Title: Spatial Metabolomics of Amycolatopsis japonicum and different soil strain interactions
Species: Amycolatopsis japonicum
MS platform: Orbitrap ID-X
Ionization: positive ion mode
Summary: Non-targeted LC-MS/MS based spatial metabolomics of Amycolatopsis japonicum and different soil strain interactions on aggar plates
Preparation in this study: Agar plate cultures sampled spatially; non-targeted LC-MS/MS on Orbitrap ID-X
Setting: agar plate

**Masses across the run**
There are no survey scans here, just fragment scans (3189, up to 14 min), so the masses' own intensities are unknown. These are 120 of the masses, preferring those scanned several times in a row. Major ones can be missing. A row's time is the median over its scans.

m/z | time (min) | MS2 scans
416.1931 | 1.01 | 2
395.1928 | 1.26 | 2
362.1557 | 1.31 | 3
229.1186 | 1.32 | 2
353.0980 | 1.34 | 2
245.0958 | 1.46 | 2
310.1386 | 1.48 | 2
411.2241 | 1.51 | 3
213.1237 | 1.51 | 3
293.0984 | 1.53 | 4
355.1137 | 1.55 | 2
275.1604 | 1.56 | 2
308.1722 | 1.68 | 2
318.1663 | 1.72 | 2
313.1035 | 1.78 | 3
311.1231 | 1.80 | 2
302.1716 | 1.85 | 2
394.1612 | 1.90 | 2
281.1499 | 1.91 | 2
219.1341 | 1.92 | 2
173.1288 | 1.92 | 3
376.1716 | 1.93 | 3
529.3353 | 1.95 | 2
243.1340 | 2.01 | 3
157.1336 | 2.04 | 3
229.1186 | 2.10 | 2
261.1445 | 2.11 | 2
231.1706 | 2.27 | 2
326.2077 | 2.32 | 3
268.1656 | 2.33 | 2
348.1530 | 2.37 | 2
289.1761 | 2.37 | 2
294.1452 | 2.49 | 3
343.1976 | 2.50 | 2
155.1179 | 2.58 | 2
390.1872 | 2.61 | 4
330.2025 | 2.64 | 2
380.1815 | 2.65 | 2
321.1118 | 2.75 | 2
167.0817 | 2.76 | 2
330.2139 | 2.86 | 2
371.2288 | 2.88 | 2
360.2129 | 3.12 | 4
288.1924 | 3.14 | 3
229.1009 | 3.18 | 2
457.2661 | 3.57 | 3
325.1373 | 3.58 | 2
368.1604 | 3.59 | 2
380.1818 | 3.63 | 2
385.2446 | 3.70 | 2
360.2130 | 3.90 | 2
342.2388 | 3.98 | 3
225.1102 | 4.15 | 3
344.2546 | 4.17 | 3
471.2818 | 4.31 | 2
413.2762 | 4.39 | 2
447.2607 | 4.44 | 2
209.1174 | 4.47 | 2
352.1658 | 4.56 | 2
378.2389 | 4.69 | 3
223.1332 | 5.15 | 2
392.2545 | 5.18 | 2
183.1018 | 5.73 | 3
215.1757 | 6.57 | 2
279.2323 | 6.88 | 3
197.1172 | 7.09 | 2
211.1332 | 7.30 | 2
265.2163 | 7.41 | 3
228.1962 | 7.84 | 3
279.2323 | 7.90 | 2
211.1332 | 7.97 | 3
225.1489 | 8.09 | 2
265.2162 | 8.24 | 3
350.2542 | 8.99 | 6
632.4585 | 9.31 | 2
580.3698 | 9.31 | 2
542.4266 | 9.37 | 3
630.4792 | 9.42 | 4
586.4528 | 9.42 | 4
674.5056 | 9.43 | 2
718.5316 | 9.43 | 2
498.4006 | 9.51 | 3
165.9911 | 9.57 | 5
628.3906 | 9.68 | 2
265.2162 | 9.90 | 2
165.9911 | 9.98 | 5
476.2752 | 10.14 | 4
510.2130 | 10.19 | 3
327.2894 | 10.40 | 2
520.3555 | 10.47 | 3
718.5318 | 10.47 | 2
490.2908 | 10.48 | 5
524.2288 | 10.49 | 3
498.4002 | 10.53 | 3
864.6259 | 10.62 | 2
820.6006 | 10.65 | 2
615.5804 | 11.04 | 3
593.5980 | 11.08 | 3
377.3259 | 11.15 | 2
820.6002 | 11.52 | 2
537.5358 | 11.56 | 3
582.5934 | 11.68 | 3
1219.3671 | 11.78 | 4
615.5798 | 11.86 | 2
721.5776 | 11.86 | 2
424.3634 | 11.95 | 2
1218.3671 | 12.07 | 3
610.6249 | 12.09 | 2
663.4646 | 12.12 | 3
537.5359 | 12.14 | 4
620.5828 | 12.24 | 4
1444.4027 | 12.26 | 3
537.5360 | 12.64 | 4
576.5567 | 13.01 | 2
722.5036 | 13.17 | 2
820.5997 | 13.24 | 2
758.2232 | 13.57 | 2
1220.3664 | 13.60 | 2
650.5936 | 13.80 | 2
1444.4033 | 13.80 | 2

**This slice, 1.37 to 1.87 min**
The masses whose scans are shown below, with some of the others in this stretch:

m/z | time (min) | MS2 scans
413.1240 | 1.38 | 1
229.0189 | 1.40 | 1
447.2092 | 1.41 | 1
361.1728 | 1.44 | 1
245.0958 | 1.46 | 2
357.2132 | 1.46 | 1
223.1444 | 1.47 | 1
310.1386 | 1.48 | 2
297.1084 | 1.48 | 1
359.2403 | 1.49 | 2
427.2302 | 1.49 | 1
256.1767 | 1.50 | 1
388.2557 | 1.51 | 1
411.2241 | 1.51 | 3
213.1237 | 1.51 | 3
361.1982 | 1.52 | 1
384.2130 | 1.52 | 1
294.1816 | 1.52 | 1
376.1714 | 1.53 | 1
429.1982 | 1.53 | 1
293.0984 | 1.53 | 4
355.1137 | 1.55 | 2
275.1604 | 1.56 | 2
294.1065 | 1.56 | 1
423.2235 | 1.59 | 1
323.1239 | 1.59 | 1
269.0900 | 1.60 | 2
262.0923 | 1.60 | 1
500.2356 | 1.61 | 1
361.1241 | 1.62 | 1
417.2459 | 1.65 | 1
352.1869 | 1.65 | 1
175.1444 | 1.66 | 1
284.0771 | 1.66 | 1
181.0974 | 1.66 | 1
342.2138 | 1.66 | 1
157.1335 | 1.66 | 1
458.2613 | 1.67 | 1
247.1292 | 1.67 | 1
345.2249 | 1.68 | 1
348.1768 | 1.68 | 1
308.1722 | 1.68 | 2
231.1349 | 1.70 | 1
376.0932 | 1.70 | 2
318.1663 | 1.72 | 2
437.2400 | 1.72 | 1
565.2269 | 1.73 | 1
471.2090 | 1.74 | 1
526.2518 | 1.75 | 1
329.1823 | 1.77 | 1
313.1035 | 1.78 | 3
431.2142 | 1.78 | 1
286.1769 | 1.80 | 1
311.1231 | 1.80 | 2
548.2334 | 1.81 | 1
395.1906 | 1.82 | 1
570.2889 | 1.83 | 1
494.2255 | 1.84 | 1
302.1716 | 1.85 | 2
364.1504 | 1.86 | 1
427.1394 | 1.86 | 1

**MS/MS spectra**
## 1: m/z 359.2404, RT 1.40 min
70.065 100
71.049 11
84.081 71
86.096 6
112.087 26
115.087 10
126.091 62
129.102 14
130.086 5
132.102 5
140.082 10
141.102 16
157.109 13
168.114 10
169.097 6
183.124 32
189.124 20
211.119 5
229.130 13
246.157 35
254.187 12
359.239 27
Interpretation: Ion C15H31N6O4+, likely [M+H]+ of C15H30N6O4; structure open. Likely class: Polypeptides.
Peaks: 359.239: C15H31N6O4+ (precursor); 254.187: C13H24N3O2+ loss of C2H7N3O2; 246.157: C9H20N5O3+ loss of C6H11NO; 229.130: C9H17N4O3+ loss of C6H14N2O; 211.119: C9H15N4O2+ loss of C6H16N2O2; 189.124: C8H17N2O3+ loss of C7H14N4O; 183.124: C8H15N4O+ loss of C7H16N2O3; 169.097: C8H13N2O2+ loss of C7H18N4O2; 168.114: C8H14N3O+ loss of C7H17N3O3; 157.109: C6H13N4O+; 141.102: C7H13N2O+; 140.082: C6H10N3O+; 132.102: C6H14NO2+; 130.086: C6H12NO2+; 129.102: C6H13N2O+; 126.091: C7H12NO+; 115.087: C5H11N2O+; 112.087: C5H10N3+; 86.096: C5H12N+; 84.081: C5H10N+; 71.049: C4H7O+; 70.065: C4H8N+

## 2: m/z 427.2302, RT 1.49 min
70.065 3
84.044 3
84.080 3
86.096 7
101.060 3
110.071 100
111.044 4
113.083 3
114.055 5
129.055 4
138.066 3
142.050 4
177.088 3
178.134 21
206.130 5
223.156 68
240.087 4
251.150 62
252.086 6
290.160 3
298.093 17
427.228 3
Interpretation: Ion C18H31N6O6+, likely [M+H]+ of C18H30N6O6; structure open.
Peaks: 427.228: C18H31N6O6+ (precursor); 252.086: C12H14NO5+ loss of C6H17N5O; 251.150: C12H19N4O2+ loss of C6H12N2O4; 240.087: C11H14NO5+ loss of C7H17N5O; 223.156: C11H19N4O+; 178.134: C10H16N3+; 129.055: C6H9O3+; 114.055: C5H8NO2+; 110.071: C5H8N3+; 86.096: C5H12N+

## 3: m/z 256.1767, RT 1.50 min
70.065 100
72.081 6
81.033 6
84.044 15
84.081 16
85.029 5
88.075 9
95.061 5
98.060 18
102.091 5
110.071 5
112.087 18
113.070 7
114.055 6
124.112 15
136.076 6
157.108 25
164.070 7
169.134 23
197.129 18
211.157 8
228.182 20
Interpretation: Candidate ion formulas, none certain: C11H22N5O2+, score 0.37. Losses from the precursor: CO to 228.182. By mass alone: 169.134 C9H17N2O+, 157.108 C6H13N4O+, 124.112 C8H14N+, 112.087 C5H10N3+, 84.081 C5H10N+, 72.081 C4H10N+, 70.065 C4H8N+. Often a marker: 84.081 (lysine or pipecolate immonium), 70.065 (proline immonium); isomers are possible.

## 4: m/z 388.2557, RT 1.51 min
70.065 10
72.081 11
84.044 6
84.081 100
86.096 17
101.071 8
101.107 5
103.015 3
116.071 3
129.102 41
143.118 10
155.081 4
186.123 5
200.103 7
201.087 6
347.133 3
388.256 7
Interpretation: Ion C17H34N5O5+, likely [M+H]+ of C17H33N5O5; structure open.
Peaks: 388.256: C17H34N5O5+ (precursor); 201.087: C8H13N2O4+ loss of C9H21N3O; 200.103: C8H14N3O3+ loss of C9H20N2O2; 186.123: C8H16N3O2+; 143.118: C7H15N2O+; 129.102: C6H13N2O+; 101.107: C5H13N2+; 101.071: C4H9N2O+; 86.096: C5H12N+; 84.081: C5H10N+; 84.044: C4H6NO+; 72.081: C4H10N+; 70.065: C4H8N+
Possible structures for C17H33N5O5 [M+H]+ (probability): Lys-Leu-Gln, CC(C)CC(NC(=O)C(N)CCCCN)C(=O)NC(CCC(N)=O)C(=O)O (8%); Lys-Ile-Gln, CCC(C)C(NC(=O)C(N)CCCCN)C(=O)NC(CCC(N)=O)C(=O)O (3%); not listed (89%)

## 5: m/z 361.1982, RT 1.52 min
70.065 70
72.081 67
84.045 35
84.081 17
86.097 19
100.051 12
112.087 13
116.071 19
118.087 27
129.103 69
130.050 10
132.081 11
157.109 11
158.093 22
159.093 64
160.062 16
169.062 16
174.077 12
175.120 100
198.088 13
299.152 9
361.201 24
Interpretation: Ion C17H25N6O3+, likely [M+H]+ of C17H24N6O3; structure open.
Peaks: 361.201: C17H25N6O3+ (precursor); 198.088: C8H12N3O3+ loss of C9H13N3; 174.077: C8H8N5+ loss of C9H17NO3; 160.062: C7H6N5+; 132.081: C9H10N+; 130.050: C5H8NO3+; 129.103: C6H13N2O+; 118.087: C5H12NO2+; 116.071: C5H10NO2+; 112.087: C5H10N3+; 100.051: C3H6N3O+; 86.097: C5H12N+; 84.081: C5H10N+; 84.045: C4H6NO+; 72.081: C4H10N+; 70.065: C4H8N+
Possible structures for C17H24N6O3 [M+H]+ (probability): tryptophylarginine, NC(N)=NCCCC(NC(=O)C(N)Cc1c[nH]c2ccccc12)C(=O)O (38%); not listed (62%)

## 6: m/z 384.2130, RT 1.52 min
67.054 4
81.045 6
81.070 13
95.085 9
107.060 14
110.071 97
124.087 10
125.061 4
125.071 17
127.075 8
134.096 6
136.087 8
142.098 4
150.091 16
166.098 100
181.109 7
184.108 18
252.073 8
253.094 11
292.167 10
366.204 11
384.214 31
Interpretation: Ion C18H30N3O6+, likely [M+H]+ of C18H29N3O6; structure open.
Peaks: 384.214: C18H30N3O6+ (precursor); 253.094: C12H15NO5+•; 184.108: C8H14N3O2+; 166.098: C8H12N3O+; 150.091: C9H12NO+; 142.098: C6H12N3O+; 136.087: C7H10N3+; 134.096: C9H12N+; 127.075: C7H11O2+; 125.071: C6H9N2O+; 124.087: C6H10N3+; 110.071: C5H8N3+; 107.060: C6H7N2+; 95.085: C7H11+; 81.070: C6H9+; 81.045: C4H5N2+

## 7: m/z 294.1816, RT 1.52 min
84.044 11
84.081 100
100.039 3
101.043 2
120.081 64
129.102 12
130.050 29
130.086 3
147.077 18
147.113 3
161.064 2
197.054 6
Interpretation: Ion C15H24N3O3+, likely [M+H]+ of C15H23N3O3; structure open.
Peaks: 147.077: C5H11N2O3+ loss of C10H13N; 130.050: C5H8NO3+ loss of C10H16N2; 129.102: C6H13N2O+ loss of C9H11NO2; 120.081: C8H10N+ loss of C7H14N2O3; 84.081: C5H10N+; 84.044: C4H6NO+
Possible structures for C15H23N3O3 [M+H]+ (probability): Lysylphenylalanine, NCCCCC(N)C(=O)NC(Cc1ccccc1)C(=O)O (47%); phenylalanyllysine, NCCCCC(NC(=O)C(N)Cc1ccccc1)C(=O)O (11%); not listed (42%)

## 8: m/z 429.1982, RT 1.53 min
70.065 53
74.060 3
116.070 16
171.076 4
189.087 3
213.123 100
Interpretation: Ion C18H29N4O8+, likely [M+H]+ of C18H28N4O8; structure open. Likely class: Polypeptides.
Peaks: 213.123: C10H17N2O3+; 116.070: C5H10NO2+; 70.065: C4H8N+
Possible structures for C18H28N4O8 [M+H]+ (probability): CC(O)C(N)C(=O)NC(CC(=O)O)C(=O)N1CCCC1C(=O)N1CCCC1C(=O)O (in silico) (15%); CC(O)C(NC(=O)C(N)CC(=O)O)C(=O)N1CCCC1C(=O)N1CCCC1C(=O)O (in silico) (4%); not listed (81%)

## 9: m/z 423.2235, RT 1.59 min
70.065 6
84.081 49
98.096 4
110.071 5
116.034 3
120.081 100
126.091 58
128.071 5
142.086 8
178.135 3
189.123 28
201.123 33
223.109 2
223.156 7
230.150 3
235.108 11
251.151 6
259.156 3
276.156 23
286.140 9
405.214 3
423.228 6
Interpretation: Ion C20H31N4O6+, likely [M+H]+ of C20H30N4O6; structure open.
Peaks: 423.228: C20H31N4O6+ (precursor); 286.140: C12H20N3O5+ loss of C8H11NO; 251.151: C12H19N4O2+ loss of C8H12O4; 235.108: C12H15N2O3+ loss of C8H16N2O3; 223.156: C11H19N4O+; 201.123: C9H17N2O3+; 189.123: C8H17N2O3+; 142.086: C7H12NO2+; 128.071: C6H10NO2+; 126.091: C7H12NO+; 120.081: C8H10N+; 110.071: C5H8N3+; 84.081: C5H10N+; 70.065: C4H8N+
Possible structures for C20H30N4O6 [M+H]+ (probability): CC(=O)NCCCCC(NC(=O)C(CO)NC(=O)C(N)Cc1ccccc1)C(=O)O (in silico) (20%); not listed (80%)

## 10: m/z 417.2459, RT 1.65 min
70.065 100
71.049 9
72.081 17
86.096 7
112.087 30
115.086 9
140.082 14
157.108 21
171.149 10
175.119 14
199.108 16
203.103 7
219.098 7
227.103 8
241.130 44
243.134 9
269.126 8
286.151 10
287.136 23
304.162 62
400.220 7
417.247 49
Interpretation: Ion C17H33N6O6+, likely [M+H]+ of C17H32N6O6; structure open.
Peaks: 417.247: C17H33N6O6+ (precursor); 287.136: C13H21NO6+•; 286.151: C11H20N5O4+ loss of C6H13NO2; 241.130: C10H17N4O3+ loss of C7H16N2O3; 203.103: C8H15N2O4+; 199.108: C9H15N2O3+; 175.119: C6H15N4O2+; 171.149: C9H19N2O+; 157.108: C6H13N4O+; 140.082: C6H10N3O+; 115.086: C5H11N2O+; 112.087: C5H10N3+; 86.096: C5H12N+; 72.081: C4H10N+; 71.049: C4H7O+; 70.065: C4H8N+

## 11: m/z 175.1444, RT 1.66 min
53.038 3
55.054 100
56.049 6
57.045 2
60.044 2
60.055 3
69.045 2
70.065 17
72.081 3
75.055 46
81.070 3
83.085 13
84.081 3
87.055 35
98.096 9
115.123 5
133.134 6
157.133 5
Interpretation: Ion C8H19N2O2+, likely [M+H]+ of C8H18N2O2; structure open.
Peaks: 157.133: C8H17N2O+ loss of H2O; 133.134: C6H17N2O+ loss of C2H2O; 115.123: C6H15N2+ loss of C2H4O2; 98.096: C6H12N+ loss of C2H7NO2; 87.055: C3H7N2O+ loss of C5H12O; 83.085: C6H11+ loss of C2H8N2O2; 75.055: C2H7N2O+ loss of C6H12O; 70.065: C4H8N+ loss of C4H11NO2; 56.049: C3H6N+ loss of C5H13NO2; 55.054: C4H7+ loss of C4H12N2O2

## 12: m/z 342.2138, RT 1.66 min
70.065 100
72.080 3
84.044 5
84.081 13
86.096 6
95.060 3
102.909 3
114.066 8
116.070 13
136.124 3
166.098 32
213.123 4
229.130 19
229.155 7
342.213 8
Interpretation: Ion C15H28N5O4+, likely [M+H]+ of C15H27N5O4; structure open.
Peaks: 342.213: C15H28N5O4+ (precursor); 229.155: C11H21N2O3+ loss of C4H7N3O; 229.130: C9H17N4O3+ loss of C6H11NO; 166.098: C8H12N3O+ loss of C7H16N2O3; 116.070: C5H10NO2+; 114.066: C4H8N3O+; 86.096: C5H12N+; 84.081: C5H10N+; 84.044: C4H6NO+; 70.065: C4H8N+

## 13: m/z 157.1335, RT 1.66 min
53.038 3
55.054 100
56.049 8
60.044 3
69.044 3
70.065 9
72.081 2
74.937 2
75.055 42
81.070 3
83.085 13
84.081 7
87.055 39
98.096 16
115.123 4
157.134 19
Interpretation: Comes out with scan 11, and together they fit one molecule, C8H18N2O2, as [M+H]+ there and [M+H-H2O]+ here. That would make the ion C8H17N2O+.
Peaks: 157.134: C8H17N2O+ (precursor); 115.123: C6H15N2+ loss of C2H2O; 98.096: C6H12N+ loss of C2H5NO; 87.055: C3H7N2O+ loss of C5H10; 84.081: C5H10N+ loss of C3H7NO; 83.085: C6H11+ loss of C2H6N2O; 75.055: C2H7N2O+ loss of C6H10; 70.065: C4H8N+ loss of C4H9NO; 56.049: C3H6N+ loss of C5H11NO; 55.054: C4H7+ loss of C4H10N2O

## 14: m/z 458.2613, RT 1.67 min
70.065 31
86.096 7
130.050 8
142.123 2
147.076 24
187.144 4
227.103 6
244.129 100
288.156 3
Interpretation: Ion formula C20H36N5O7+; adduct and structure open.
Peaks: 244.129: C10H18N3O4+; 227.103: C10H15N2O4+; 147.076: C5H11N2O3+; 130.050: C5H8NO3+; 86.096: C5H12N+; 70.065: C4H8N+

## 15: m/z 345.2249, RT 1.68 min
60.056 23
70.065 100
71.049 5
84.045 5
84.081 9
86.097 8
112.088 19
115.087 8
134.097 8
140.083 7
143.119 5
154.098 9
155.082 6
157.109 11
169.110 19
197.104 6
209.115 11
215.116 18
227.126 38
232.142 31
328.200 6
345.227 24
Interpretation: Ion C14H29N6O4+, likely [M+H]+ of C14H28N6O4; structure open.
Peaks: 345.227: C14H29N6O4+ (precursor); 227.126: C10H17N3O3+•; 209.115: C10H15N3O2+•; 155.082: C7H11N2O2+ loss of C7H18N4O2; 154.098: C7H12N3O+ loss of C7H17N3O3; 143.119: C7H15N2O+; 134.097: C9H12N+; 115.087: C5H11N2O+; 112.088: C5H10N3+; 86.097: C5H12N+; 84.081: C5H10N+; 84.045: C4H6NO+; 71.049: C4H7O+; 70.065: C4H8N+

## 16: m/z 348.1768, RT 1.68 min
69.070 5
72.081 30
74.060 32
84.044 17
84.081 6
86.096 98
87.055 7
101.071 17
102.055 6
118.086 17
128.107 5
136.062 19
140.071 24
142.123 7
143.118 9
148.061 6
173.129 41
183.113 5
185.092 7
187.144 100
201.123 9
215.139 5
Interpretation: Ion C14H26N3O7+, likely [M+H]+ of C14H25N3O7; structure open. Likely class: Polypeptides.
Peaks: 215.139: C10H19N2O3+ loss of C4H7NO4; 201.123: C9H17N2O3+ loss of C5H9NO4; 187.144: C9H19N2O2+ loss of C5H7NO5; 185.092: C8H13N2O3+ loss of C6H13NO4; 183.113: C9H15N2O2+ loss of C5H11NO5; 173.129: C8H17N2O2+ loss of C6H9NO5; 148.061: C5H10NO4+; 143.118: C7H15N2O+; 142.123: C8H16NO+; 140.071: C7H10NO2+; 128.107: C7H14NO+; 118.086: C5H12NO2+; 102.055: C4H8NO2+; 101.071: C4H9N2O+; 87.055: C3H7N2O+; 86.096: C5H12N+; 84.081: C5H10N+; 84.044: C4H6NO+; 74.060: C3H8NO+; 72.081: C4H10N+; 69.070: C5H9+

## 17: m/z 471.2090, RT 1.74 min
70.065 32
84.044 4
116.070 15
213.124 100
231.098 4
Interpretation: Ion formula C20H31N4O9+; adduct and structure open.
Peaks: 213.124: C10H17N2O3+; 116.070: C5H10NO2+; 84.044: C4H6NO+; 70.065: C4H8N+

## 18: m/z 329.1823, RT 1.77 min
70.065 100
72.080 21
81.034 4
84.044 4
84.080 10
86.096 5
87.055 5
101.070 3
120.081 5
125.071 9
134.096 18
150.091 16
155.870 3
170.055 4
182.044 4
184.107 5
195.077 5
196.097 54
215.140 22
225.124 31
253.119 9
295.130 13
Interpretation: Tentatively Asn-Pro-Val, CC(C)C(NC(=O)C1CCCN1C(=O)C(N)CC(N)=O)C(=O)O or a related isomer (C14H24N4O5, [M+H]+).
Peaks: 253.119: C12H17N2O4+ loss of C2H8N2O; 225.124: C11H17N2O3+ loss of C3H8N2O2; 215.140: C10H19N2O3+ loss of C4H6N2O2; 196.097: C10H14NO3+ loss of C4H11N3O2; 195.077: C9H11N2O3+ loss of C5H14N2O2; 184.107: C8H14N3O2+ loss of C6H11NO3; 170.055: C6H8N3O3+ loss of C8H17NO2; 150.091: C9H12NO+ loss of C5H13N3O4; 134.096: C9H12N+ loss of C5H13N3O5; 125.071: C6H9N2O+; 120.081: C8H10N+; 87.055: C3H7N2O+; 86.096: C5H12N+; 84.080: C5H10N+; 84.044: C4H6NO+; 72.080: C4H10N+; 70.065: C4H8N+

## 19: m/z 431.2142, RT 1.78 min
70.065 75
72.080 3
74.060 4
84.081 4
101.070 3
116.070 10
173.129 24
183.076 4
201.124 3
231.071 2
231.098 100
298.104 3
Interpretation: Ion C18H31N4O8+, likely [M+H]+ of C18H30N4O8; structure open.
Peaks: 231.098: C9H15N2O5+; 183.076: C8H11N2O3+; 173.129: C8H17N2O2+; 116.070: C5H10NO2+; 70.065: C4H8N+

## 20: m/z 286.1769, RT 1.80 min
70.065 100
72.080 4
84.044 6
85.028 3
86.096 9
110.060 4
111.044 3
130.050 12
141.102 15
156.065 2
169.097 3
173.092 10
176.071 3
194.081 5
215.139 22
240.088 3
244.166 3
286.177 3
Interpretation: Ion C13H24N3O4+, likely [M+H]+ of C13H23N3O4; structure open. Likely class: Carboxylic acids and derivatives.
Peaks: 286.177: C13H24N3O4+ (precursor); 215.139: C10H19N2O3+ loss of C3H5NO; 194.081: C10H12NO3+; 173.092: C7H13N2O3+ loss of C6H11NO; 141.102: C7H13N2O+ loss of C6H11NO3; 130.050: C5H8NO3+ loss of C8H16N2O; 86.096: C5H12N+; 84.044: C4H6NO+; 70.065: C4H8N+

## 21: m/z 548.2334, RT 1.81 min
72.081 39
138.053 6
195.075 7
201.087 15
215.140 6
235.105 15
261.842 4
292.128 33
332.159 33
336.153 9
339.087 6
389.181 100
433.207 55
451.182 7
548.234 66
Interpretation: Ion C23H35N5NaO9+, likely [M+Na]+ of C23H35N5O9; structure open. This ion alone may not settle the call.
Peaks: 548.234: C23H35N5NaO9+ (precursor); 451.182: C20H27N4O8+ loss of C3H8NNaO; 336.153: C14H23N3NaO5+; 235.105: C10H16N2NaO3+; 138.053: C5H9NNaO2+; 72.081: C4H10N+

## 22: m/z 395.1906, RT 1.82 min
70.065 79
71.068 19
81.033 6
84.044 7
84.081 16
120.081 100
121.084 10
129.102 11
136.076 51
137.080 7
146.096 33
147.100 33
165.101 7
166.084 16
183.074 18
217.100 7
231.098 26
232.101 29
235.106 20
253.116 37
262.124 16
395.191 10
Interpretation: Ion C16H28N4NaO6+, likely [M+Na]+ of C16H28N4O6; structure open. Likely class: Carboxylic acids and derivatives. A better scan would help confirm this.
Peaks: 395.191: C16H28N4NaO6+ (precursor); 253.116: C10H18N2NaO4+ loss of C6H10N2O2; 235.106: C10H16N2NaO3+ loss of C6H12N2O3; 231.098: C9H15N2O5+ loss of C7H13N2NaO; 183.074: C6H12N2NaO3+; 166.084: C7H13NNaO2+; 165.101: C7H14N2NaO+; 146.096: C10H12N+; 136.076: C8H10NO+; 129.102: C6H13N2O+; 120.081: C8H10N+; 84.081: C5H10N+; 84.044: C4H6NO+; 81.033: C5H5O+; 70.065: C4H8N+
Possible structures for C16H28N4O6 [M+Na]+ (probability): (Ac)2-Lys-Ala-Ala, CC(=O)NCCCCC(NC(C)=O)C(=O)NC(C)C(=O)NC(C)C(=O)O (15%); CC(=O)NCCCCC(NC(C)=O)C(=O)NC(CCCC(N)=O)C(=O)O (in silico) (3%); not listed (82%)

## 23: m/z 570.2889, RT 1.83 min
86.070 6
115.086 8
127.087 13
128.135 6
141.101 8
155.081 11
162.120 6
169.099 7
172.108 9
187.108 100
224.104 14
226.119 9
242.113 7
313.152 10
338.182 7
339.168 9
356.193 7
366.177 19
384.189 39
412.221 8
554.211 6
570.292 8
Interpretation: By mass alone: 172.108 C7H14N3O2+, 127.087 C6H11N2O+, 115.086 C5H11N2O+.

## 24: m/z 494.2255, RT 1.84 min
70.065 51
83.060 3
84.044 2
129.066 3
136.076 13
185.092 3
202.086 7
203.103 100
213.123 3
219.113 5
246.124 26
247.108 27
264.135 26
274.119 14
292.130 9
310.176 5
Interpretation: Ion C22H32N5O8+, likely [M+H]+ of C22H31N5O8; structure open. Likely class: Polypeptides.
Peaks: 310.176: C15H24N3O4+ loss of C7H8N2O4; 274.119: C14H16N3O3+; 264.135: C13H18N3O3+; 247.108: C13H15N2O3+; 246.124: C13H16N3O2+; 219.113: C12H15N2O2+; 203.103: C8H15N2O4+; 202.086: C12H12NO2+; 136.076: C8H10NO+; 70.065: C4H8N+
Possible structures for C22H31N5O8 [M+H]+ (probability): NC(=O)CCC(N)C(=O)NC(Cc1ccc(O)cc1)C(=O)N1CCCC1C(=O)NC(CO)C(=O)O (in silico) (22%); not listed (78%)

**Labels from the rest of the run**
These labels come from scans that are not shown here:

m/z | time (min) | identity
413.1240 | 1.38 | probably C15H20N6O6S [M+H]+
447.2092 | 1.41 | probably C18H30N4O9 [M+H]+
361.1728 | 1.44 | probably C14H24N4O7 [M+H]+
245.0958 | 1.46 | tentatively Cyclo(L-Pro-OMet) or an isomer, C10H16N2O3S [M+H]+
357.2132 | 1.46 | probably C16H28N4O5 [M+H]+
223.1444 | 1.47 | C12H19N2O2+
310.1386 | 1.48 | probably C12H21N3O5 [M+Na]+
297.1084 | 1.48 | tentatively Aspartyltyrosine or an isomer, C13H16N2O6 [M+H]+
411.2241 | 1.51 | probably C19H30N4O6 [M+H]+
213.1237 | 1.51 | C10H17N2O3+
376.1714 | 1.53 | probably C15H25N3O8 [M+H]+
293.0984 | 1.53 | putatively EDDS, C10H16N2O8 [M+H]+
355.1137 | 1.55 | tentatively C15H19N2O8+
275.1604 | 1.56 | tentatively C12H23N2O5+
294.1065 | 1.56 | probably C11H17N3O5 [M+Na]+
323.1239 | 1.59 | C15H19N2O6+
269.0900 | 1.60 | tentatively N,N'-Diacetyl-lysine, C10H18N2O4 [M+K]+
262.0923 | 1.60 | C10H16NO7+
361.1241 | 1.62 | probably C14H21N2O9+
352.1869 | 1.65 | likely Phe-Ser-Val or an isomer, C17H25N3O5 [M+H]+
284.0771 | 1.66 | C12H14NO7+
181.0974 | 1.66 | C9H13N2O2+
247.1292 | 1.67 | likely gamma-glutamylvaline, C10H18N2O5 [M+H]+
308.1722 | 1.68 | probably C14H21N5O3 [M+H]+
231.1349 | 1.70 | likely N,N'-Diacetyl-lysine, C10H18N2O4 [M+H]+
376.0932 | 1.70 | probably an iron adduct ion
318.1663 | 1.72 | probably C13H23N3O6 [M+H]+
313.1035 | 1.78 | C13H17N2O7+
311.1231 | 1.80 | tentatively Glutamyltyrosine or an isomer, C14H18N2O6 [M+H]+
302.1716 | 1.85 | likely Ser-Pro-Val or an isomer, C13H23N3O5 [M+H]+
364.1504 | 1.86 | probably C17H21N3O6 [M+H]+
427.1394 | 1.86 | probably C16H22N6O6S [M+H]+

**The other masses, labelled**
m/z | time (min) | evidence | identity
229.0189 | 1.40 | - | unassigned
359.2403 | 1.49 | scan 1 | probably C15H30N6O4 [M+H]+
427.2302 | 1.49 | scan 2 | probably C18H30N6O6 [M+H]+
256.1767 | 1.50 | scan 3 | unassigned
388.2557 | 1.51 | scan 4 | probably C17H33N5O5 [M+H]+
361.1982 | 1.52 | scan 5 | probably C17H24N6O3 [M+H]+
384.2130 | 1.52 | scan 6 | probably C18H29N3O6 [M+H]+
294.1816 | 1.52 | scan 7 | probably C15H23N3O3 [M+H]+
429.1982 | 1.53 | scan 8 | probably C18H28N4O8 [M+H]+
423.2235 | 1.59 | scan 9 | probably C20H30N4O6 [M+H]+
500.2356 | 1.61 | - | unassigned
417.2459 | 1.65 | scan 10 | probably C17H32N6O6 [M+H]+
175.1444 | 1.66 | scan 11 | probably C8H18N2O2 [M+H]+
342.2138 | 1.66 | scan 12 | probably C15H27N5O4 [M+H]+
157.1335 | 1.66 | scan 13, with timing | probably [M+H-H2O]+ of the molecule that gives 175.1444 (C8H18N2O2)
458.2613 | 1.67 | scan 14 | C20H36N5O7+
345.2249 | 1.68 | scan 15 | probably C14H28N6O4 [M+H]+
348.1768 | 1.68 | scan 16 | probably C14H25N3O7 [M+H]+
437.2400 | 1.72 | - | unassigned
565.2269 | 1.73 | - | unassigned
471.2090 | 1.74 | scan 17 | C20H31N4O9+
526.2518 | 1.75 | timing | probably [M+H]+ of the molecule that gives 548.2334 (C23H35N5O9)
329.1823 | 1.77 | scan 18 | tentatively Asn-Pro-Val or an isomer, C14H24N4O5 [M+H]+
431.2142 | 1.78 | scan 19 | probably C18H30N4O8 [M+H]+
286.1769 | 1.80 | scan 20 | probably C13H23N3O4 [M+H]+
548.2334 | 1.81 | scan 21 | probably C23H35N5O9 [M+Na]+
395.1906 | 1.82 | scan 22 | probably C16H28N4O6 [M+Na]+
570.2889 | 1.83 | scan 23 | unassigned
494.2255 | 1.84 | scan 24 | probably C22H31N5O8 [M+H]+

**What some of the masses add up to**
- At 1.66 min, 2 masses probably come from one molecule, C8H18N2O2: 175.1444 [M+H]+ and 157.1335 [M+H-H2O]+.
- At 1.81 min, 2 masses probably come from one molecule, C23H35N5O9: 548.2334 [M+Na]+ and 526.2518 [M+H]+.